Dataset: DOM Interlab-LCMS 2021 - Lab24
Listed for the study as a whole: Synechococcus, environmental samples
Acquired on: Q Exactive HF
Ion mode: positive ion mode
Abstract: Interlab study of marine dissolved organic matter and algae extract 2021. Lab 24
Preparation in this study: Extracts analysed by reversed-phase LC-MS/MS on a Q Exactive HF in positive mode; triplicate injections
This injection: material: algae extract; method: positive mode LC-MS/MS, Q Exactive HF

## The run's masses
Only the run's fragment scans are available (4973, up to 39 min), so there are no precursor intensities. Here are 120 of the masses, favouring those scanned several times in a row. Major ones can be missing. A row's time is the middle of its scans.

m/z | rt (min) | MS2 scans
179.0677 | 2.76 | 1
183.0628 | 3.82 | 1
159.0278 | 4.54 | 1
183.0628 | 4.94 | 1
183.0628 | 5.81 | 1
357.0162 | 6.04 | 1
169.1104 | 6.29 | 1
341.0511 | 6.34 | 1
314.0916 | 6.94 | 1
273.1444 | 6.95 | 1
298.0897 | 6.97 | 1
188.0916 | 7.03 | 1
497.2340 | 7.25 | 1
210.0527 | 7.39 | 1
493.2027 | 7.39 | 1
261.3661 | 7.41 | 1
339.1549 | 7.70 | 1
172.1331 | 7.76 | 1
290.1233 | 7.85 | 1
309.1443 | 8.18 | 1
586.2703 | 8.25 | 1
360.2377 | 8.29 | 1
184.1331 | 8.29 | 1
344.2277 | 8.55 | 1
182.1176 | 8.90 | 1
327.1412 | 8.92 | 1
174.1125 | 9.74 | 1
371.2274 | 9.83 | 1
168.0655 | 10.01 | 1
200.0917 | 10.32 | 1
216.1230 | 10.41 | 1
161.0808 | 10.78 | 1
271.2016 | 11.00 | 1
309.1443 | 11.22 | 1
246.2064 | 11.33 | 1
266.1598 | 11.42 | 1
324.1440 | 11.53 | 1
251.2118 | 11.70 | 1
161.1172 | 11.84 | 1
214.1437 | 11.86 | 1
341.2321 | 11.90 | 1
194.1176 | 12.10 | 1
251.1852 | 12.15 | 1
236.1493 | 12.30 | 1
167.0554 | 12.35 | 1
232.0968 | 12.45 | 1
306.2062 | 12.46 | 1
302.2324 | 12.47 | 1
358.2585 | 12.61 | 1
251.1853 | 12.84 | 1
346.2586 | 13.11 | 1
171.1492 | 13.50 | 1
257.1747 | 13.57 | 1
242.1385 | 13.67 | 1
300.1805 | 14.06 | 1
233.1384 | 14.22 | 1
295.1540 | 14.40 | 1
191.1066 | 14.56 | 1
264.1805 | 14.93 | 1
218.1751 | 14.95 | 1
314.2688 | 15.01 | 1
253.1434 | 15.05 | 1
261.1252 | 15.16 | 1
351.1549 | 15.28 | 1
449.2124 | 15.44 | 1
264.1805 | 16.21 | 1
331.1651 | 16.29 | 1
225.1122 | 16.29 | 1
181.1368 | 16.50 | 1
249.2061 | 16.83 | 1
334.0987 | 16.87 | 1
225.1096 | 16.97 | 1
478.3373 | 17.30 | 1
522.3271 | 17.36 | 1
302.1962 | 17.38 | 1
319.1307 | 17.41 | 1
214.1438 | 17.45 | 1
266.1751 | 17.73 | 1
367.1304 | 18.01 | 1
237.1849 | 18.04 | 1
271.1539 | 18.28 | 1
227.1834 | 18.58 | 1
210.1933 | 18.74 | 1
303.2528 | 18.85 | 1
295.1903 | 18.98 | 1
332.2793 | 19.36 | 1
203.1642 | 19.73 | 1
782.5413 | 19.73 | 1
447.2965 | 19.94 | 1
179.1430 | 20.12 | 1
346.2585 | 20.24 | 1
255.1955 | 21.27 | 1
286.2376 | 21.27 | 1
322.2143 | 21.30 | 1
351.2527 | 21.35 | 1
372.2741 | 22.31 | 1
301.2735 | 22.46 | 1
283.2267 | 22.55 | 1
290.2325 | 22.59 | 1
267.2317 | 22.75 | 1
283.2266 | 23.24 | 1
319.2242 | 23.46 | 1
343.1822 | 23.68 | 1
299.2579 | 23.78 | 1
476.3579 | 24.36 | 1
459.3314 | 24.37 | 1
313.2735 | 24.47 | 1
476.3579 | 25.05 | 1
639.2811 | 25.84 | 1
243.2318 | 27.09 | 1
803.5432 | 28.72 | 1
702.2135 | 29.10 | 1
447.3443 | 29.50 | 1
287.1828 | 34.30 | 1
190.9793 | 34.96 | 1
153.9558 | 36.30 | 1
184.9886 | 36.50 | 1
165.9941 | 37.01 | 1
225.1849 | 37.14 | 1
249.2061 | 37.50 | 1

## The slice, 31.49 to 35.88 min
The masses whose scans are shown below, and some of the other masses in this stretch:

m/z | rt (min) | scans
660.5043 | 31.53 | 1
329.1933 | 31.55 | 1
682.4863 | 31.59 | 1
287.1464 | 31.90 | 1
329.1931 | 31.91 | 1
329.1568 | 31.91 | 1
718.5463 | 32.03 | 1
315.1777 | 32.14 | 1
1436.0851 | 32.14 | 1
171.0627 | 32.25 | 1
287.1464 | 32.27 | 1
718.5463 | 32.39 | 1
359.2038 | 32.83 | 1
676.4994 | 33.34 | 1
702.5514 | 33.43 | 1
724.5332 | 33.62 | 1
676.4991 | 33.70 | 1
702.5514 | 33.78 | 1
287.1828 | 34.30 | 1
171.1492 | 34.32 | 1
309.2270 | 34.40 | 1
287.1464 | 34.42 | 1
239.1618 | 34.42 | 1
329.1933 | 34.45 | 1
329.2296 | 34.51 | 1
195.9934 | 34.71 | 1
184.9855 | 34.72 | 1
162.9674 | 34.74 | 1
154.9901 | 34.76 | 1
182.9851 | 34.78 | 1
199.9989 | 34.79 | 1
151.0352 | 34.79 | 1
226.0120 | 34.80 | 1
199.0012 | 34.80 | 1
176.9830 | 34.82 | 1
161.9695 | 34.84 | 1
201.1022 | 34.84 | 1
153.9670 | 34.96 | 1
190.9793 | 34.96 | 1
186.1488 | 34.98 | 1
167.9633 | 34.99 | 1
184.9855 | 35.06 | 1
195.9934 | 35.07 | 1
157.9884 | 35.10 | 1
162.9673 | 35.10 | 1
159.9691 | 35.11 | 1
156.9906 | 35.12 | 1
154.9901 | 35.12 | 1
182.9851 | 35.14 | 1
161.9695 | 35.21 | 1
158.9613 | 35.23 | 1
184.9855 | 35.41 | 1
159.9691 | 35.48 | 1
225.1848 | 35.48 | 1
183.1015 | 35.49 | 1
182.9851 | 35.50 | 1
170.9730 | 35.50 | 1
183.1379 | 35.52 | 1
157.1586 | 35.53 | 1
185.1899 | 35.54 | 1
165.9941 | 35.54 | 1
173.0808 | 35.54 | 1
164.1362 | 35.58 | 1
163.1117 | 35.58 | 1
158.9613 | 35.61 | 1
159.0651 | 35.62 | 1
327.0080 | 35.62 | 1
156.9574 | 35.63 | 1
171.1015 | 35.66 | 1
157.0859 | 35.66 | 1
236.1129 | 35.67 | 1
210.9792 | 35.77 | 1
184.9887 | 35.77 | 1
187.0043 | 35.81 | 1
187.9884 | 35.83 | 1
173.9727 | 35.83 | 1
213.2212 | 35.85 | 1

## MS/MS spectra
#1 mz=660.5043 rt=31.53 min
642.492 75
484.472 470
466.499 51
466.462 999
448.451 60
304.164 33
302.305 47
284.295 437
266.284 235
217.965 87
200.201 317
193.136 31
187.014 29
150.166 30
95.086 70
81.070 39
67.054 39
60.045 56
Likely formula C36H69NO9 ([M+H]+, ion C36H70NO9+). Class: Sphingolipids.
Structure candidates for C36H69NO9 [M+H]+, most likely first: CCCCCCCCCCCCCCCC(O)C(COC1OC(C(=O)O)C(O)C(O)C1O)NC(=O)CCCCCCCCCCC (in silico), p=0.20 | something else, p=0.80
Peak formulas, by exact mass: 642.492: C36H68NO8+ loss of H2O | 484.472: C30H62NO3+ loss of C6H8O6 | 466.499: C31H64NO+ loss of C5H6O8 | 466.462: C30H60NO2+ loss of C6H10O7 | 448.451: C30H58NO+ | 302.305: C18H40NO2+ | 284.295: C18H38NO+ | 266.284: C18H36N+ | 200.201: C12H26NO+ | 95.086: C7H11+ | 60.045: C2H6NO+

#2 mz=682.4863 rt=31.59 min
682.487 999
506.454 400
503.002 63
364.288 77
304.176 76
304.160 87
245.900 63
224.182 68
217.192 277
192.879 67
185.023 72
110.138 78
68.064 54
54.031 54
Elutes with scan 1, and the two masses fit one molecule, C36H69NO9, as [M+H]+ there and [M+Na]+ here. That would make the ion C36H69NNaO9+.
Peak formulas, by exact mass: 682.487: C36H69NNaO9+ (precursor) | 506.454: C30H61NNaO3+ loss of C6H8O6 | 304.176: C14H26NO6+ | 54.031: CH5NNa+

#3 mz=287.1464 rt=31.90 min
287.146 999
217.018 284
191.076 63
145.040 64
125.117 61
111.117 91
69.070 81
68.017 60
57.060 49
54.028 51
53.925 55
Fragments with one fitting formula: 111.117 C8H15+, 69.070 C5H9+.

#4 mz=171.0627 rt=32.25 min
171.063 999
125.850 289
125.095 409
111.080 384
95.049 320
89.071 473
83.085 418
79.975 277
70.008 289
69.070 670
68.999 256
Tentative composition C6H12NaO4+. The call may need more than this one scan.

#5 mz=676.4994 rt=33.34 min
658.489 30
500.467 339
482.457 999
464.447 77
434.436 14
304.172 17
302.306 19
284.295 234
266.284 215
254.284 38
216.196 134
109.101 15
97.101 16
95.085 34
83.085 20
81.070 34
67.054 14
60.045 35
Likely formula C36H69NO10 ([M+H]+, ion C36H70NO10+).
Structure candidates for C36H69NO10 [M+H]+, most likely first: CCCCCCCCCCCCCCCC(O)C(COC1OC(C(=O)O)C(O)C(O)C1O)NC(=O)C(O)CCCCCCCCCC (in silico), p=0.19 | something else, p=0.81
Peak formulas, by exact mass: 500.467: C30H62NO4+ loss of C6H8O6 | 482.457: C30H60NO3+ loss of C6H10O7 | 464.447: C30H58NO2+ | 284.295: C18H38NO+ | 266.284: C18H36N+ | 216.196: C12H26NO2+

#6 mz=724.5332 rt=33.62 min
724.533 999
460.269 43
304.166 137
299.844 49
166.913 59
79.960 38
Ion formula C39H75NNaO9+; adduct and structure open. This ion alone may not settle the call.

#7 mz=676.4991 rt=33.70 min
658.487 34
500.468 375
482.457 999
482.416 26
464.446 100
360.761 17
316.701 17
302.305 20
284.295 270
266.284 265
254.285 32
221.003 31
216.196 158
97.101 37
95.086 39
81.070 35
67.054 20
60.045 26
Likely formula C36H69NO10 ([M+H]+, ion C36H70NO10+).
Structure candidates for C36H69NO10 [M+H]+, most likely first: CCCCCCCCCCCCCCCC(O)C(COC1OC(C(=O)O)C(O)C(O)C1O)NC(=O)C(O)CCCCCCCCCC (in silico), p=0.19 | something else, p=0.81
Peak formulas, by exact mass: 500.468: C30H62NO4+ loss of C6H8O6 | 482.457: C30H60NO3+ loss of C6H10O7 | 464.446: C30H58NO2+ | 284.295: C18H38NO+ | 266.284: C18H36N+ | 216.196: C12H26NO2+

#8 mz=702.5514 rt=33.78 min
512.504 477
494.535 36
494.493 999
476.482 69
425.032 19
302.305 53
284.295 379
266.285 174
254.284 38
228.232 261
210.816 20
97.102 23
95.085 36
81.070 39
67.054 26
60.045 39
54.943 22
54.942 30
Likely formula C39H75NO9 ([M+H]+, ion C39H76NO9+). Class: Sphingolipids.
Peak formulas, by exact mass: 512.504: C32H66NO3+ loss of C7H10O6 | 494.493: C32H64NO2+ | 476.482: C32H62NO+ | 302.305: C18H40NO2+ | 284.295: C18H38NO+ | 266.285: C18H36N+ | 228.232: C14H30NO+

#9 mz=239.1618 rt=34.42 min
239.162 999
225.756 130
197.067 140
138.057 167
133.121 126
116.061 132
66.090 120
Tentative composition C12H24NaO3+. This ion alone may not settle the call.

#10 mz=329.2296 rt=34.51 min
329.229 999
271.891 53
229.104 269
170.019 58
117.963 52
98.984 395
Candidate ion formulas, none certain: C16H34NaO5+, score 0.08.

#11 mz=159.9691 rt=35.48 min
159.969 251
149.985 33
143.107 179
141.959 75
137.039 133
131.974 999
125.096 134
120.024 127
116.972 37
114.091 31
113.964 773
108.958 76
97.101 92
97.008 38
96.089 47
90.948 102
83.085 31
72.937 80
Likely inorganic or metal-containing ion.

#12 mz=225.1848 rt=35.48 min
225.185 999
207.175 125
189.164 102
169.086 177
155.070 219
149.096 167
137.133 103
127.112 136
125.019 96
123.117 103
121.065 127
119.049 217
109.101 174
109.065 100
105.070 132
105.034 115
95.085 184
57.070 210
Ion formula C14H25O2+; adduct and structure open.
Peak formulas, by exact mass: 225.185: C14H25O2+ (precursor) | 207.175: C14H23O+ loss of H2O | 189.164: C14H21+ loss of 2 H2O | 137.133: C10H17+ loss of C4H8O2 | 127.112: C8H15O+ loss of C6H10O | 123.117: C9H15+ loss of C5H10O2 | 121.065: C8H9O+ | 109.101: C8H13+ loss of C6H12O2 | 109.065: C7H9O+ loss of C7H16O | 105.070: C8H9+ | 95.085: C7H11+ loss of C7H14O2 | 57.070: C4H9+ loss of C10H16O2

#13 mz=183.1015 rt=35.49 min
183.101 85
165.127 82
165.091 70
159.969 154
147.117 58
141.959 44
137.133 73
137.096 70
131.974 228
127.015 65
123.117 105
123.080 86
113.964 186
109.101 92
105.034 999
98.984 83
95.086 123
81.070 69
Likely formula C10H14O3 ([M+H]+, ion C10H15O3+).
Peak formulas, by exact mass: 183.101: C10H15O3+ (precursor) | 165.091: C10H13O2+ loss of H2O | 137.096: C9H13O+ loss of CH2O2 | 123.080: C8H11O+ loss of C2H4O2 | 109.101: C8H13+ loss of C2H2O3 | 105.034: C7H5O+ | 95.086: C7H11+ loss of C3H4O3 | 81.070: C6H9+ loss of C4H6O3

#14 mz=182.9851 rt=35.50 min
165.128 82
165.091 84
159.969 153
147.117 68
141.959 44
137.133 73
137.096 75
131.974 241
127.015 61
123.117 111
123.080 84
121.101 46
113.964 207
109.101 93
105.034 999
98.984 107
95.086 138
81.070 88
Unassigned.

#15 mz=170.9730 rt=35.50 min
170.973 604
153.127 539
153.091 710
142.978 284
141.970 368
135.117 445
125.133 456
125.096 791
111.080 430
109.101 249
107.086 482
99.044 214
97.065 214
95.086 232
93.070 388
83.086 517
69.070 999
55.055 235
Mass differences fit CO to 142.978.

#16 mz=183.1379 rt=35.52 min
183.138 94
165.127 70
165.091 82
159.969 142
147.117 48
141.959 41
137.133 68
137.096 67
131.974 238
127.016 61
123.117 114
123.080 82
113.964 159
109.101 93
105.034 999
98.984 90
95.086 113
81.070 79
Likely formula C11H18O2 ([M+H]+, ion C11H19O2+). Much of the strong signal is not assigned to this ion.

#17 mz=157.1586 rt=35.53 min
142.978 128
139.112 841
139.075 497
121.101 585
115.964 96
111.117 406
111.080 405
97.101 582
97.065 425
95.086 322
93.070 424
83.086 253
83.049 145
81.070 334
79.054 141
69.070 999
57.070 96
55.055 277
Likely formula C10H20O ([M+H]+, ion C10H21O+).

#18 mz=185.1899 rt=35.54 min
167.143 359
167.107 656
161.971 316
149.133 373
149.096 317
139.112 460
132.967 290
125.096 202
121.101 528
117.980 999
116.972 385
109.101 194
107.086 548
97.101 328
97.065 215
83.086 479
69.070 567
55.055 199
Likely formula C12H24O ([M+H]+, ion C12H25O+). Much of the strong signal is not assigned to this ion.

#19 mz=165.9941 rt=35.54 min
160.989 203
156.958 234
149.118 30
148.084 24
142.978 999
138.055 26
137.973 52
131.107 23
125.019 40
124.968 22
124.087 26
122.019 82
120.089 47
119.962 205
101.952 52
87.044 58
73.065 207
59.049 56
Unassigned.

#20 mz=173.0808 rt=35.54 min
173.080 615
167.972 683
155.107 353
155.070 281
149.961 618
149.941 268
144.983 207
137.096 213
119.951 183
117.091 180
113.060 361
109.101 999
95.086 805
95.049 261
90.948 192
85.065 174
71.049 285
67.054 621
Likely formula C8H12O4 ([M+H]+, ion C8H13O4+).

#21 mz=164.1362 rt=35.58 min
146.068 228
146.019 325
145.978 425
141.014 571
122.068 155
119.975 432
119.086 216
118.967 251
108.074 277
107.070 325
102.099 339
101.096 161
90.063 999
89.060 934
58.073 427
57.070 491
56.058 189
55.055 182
Mass differences fit C4H8 to 108.074.

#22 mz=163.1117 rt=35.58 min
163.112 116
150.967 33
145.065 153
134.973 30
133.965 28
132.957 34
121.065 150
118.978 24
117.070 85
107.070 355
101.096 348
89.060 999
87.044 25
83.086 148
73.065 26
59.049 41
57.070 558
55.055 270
Ion formula C11H15O+; adduct and structure open.

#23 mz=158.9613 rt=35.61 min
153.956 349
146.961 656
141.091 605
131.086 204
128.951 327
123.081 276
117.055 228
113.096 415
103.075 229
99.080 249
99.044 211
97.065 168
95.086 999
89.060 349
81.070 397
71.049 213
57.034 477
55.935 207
Mass differences fit CH2O to 128.951.

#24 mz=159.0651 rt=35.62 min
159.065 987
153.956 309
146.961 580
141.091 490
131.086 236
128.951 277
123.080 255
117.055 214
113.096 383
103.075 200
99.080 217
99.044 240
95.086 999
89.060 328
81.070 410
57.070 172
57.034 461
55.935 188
Ion formula C7H11O4+; adduct and structure open. Possibly formed in the source.

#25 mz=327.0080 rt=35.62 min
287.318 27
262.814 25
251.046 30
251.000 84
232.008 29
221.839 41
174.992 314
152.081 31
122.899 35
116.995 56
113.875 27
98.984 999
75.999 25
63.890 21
Tentative composition C9H19Cl3O4P+. Class: Organic phosphoric acids and derivatives.

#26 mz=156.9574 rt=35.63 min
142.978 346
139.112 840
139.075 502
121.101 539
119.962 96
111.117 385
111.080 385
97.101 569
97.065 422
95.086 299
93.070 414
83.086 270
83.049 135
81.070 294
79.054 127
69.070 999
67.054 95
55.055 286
Not annotated.

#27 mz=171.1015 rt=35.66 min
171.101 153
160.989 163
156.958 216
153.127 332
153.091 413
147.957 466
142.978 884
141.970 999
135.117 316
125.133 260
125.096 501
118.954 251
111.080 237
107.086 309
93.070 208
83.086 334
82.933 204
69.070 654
Likely formula C9H14O3 ([M+H]+, ion C9H15O3+).

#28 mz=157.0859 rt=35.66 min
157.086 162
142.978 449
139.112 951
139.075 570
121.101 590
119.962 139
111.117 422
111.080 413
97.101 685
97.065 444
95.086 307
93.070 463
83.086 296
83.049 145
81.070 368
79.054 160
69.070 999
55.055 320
Likely formula C8H12O3 ([M+H]+, ion C8H13O3+).
Peak formulas, by exact mass: 157.086: C8H13O3+ (precursor) | 139.075: C8H11O2+ loss of H2O | 111.080: C7H11O+ loss of CH2O2 | 97.065: C6H9O+ loss of C2H4O2 | 95.086: C7H11+ loss of CH2O3 | 93.070: C7H9+ loss of CH2O2 + H2O | 83.086: C6H11+ loss of C2H2O3 | 83.049: C5H7O+ loss of C3H6O2 | 81.070: C6H9+ loss of C2H4O3 | 79.054: C6H7+ loss of C2H6O3 | 69.070: C5H9+ loss of C3H4O3 | 55.055: C4H7+ loss of C4H6O3

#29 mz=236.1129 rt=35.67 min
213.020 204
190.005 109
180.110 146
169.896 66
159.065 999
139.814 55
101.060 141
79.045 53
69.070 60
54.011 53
Tentatively triacetin, CC(=O)OCC(COC(C)=O)OC(C)=O or a related isomer (C9H14O6, [M+NH4]+).
Structure candidates for C9H14O6 [M+NH4]+, most likely first: triacetin, CC(=O)OCC(COC(C)=O)OC(C)=O, p=0.43 | 1,1-diacetyloxypropan-2-yl acetate, CC(=O)OC(C)C(OC(C)=O)OC(C)=O, p=0.08 | something else, p=0.49
Peak formulas, by exact mass: 159.065: C7H11O4+ loss of C2H7NO2 | 101.060: C5H9O2+ loss of C4H9NO4 | 69.070: C5H9+ loss of C4H9NO6

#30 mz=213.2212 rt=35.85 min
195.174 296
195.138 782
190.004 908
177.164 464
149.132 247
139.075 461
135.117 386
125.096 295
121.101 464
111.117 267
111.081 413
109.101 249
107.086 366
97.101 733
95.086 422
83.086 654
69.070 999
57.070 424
Likely formula C14H28O ([M+H]+, ion C14H29O+).

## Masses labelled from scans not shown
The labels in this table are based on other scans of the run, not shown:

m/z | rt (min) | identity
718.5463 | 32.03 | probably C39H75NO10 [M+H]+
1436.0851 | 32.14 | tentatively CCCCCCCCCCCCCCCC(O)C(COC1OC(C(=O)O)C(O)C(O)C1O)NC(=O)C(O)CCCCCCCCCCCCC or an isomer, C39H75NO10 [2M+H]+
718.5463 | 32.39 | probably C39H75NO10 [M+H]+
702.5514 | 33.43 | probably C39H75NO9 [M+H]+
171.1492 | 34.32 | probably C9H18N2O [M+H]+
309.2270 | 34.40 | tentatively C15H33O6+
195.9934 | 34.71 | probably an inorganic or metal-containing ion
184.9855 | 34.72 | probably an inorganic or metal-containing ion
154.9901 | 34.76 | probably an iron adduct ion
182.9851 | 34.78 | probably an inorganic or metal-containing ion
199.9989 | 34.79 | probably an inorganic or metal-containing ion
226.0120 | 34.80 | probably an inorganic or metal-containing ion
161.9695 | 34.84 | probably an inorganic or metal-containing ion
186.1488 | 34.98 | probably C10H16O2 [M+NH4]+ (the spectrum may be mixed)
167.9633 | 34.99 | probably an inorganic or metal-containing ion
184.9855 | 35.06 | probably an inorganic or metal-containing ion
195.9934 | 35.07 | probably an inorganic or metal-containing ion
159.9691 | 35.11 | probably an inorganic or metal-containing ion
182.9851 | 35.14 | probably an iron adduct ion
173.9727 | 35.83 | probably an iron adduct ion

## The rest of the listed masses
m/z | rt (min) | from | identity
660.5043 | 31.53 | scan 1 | probably C36H69NO9 [M+H]+
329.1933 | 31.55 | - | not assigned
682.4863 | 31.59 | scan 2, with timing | probably [M+Na]+ of the molecule that gives 660.5043 (C36H69NO9)
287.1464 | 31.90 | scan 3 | not assigned
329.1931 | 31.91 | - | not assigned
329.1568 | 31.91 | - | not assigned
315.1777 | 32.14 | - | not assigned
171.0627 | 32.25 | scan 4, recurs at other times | tentatively C6H12NaO4+ (perhaps background, or a peak's tail)
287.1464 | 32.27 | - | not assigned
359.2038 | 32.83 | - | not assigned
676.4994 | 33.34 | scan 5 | probably C36H69NO10 [M+H]+
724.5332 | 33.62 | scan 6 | probably C39H75NNaO9+
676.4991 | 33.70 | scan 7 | probably C36H69NO10 [M+H]+
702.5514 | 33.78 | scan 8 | probably C39H75NO9 [M+H]+
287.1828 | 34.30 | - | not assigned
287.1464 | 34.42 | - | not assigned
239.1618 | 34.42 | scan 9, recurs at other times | tentatively C12H24NaO3+ (perhaps background, or a peak's tail)
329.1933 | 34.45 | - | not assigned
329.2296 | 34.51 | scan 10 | not assigned
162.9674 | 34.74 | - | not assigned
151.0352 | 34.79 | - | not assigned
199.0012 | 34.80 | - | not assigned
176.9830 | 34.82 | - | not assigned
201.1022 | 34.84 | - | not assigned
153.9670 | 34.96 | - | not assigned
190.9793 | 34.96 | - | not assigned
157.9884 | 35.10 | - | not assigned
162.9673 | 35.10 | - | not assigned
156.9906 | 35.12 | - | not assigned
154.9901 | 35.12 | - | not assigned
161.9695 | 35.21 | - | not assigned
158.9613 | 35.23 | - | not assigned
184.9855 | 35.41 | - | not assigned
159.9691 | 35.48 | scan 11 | probably an inorganic or metal-containing ion
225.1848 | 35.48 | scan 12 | C14H25O2+
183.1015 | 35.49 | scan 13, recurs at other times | probably C10H14O3 [M+H]+ (perhaps background, or a peak's tail)
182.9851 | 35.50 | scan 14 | not assigned
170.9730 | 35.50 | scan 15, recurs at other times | not assigned (perhaps background, or a peak's tail)
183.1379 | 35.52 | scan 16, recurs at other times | probably C11H18O2 [M+H]+ (the spectrum may be mixed) (perhaps background, or a peak's tail)
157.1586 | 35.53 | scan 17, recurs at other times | probably C10H20O [M+H]+ (perhaps background, or a peak's tail)
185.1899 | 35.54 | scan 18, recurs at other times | probably C12H24O [M+H]+ (the spectrum may be mixed) (perhaps background, or a peak's tail)
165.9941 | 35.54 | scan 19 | not assigned
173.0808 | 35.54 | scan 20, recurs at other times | probably C8H12O4 [M+H]+ (perhaps background, or a peak's tail)
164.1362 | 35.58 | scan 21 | not assigned
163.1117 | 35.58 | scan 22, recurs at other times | probably C11H15O+ (perhaps background, or a peak's tail)
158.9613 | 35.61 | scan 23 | not assigned
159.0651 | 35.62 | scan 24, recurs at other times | probably C7H11O4+ (perhaps background, or a peak's tail)
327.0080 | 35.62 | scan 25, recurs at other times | tentatively C9H19Cl3O4P+ (perhaps background, or a peak's tail)
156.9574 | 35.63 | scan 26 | not assigned
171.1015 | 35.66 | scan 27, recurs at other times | probably C9H14O3 [M+H]+ (perhaps background, or a peak's tail)
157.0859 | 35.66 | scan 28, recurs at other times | probably C8H12O3 [M+H]+ (perhaps background, or a peak's tail)
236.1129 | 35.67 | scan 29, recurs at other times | tentatively triacetin or an isomer, C9H14O6 [M+NH4]+ (perhaps background, or a peak's tail)
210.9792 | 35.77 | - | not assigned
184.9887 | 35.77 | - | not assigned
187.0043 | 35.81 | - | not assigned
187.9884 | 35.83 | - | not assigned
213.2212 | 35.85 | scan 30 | probably C14H28O [M+H]+

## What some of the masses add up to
- At 31.53 min, 2 masses probably come from one molecule, C36H69NO9: 660.5043 [M+H]+ and 682.4863 [M+Na]+.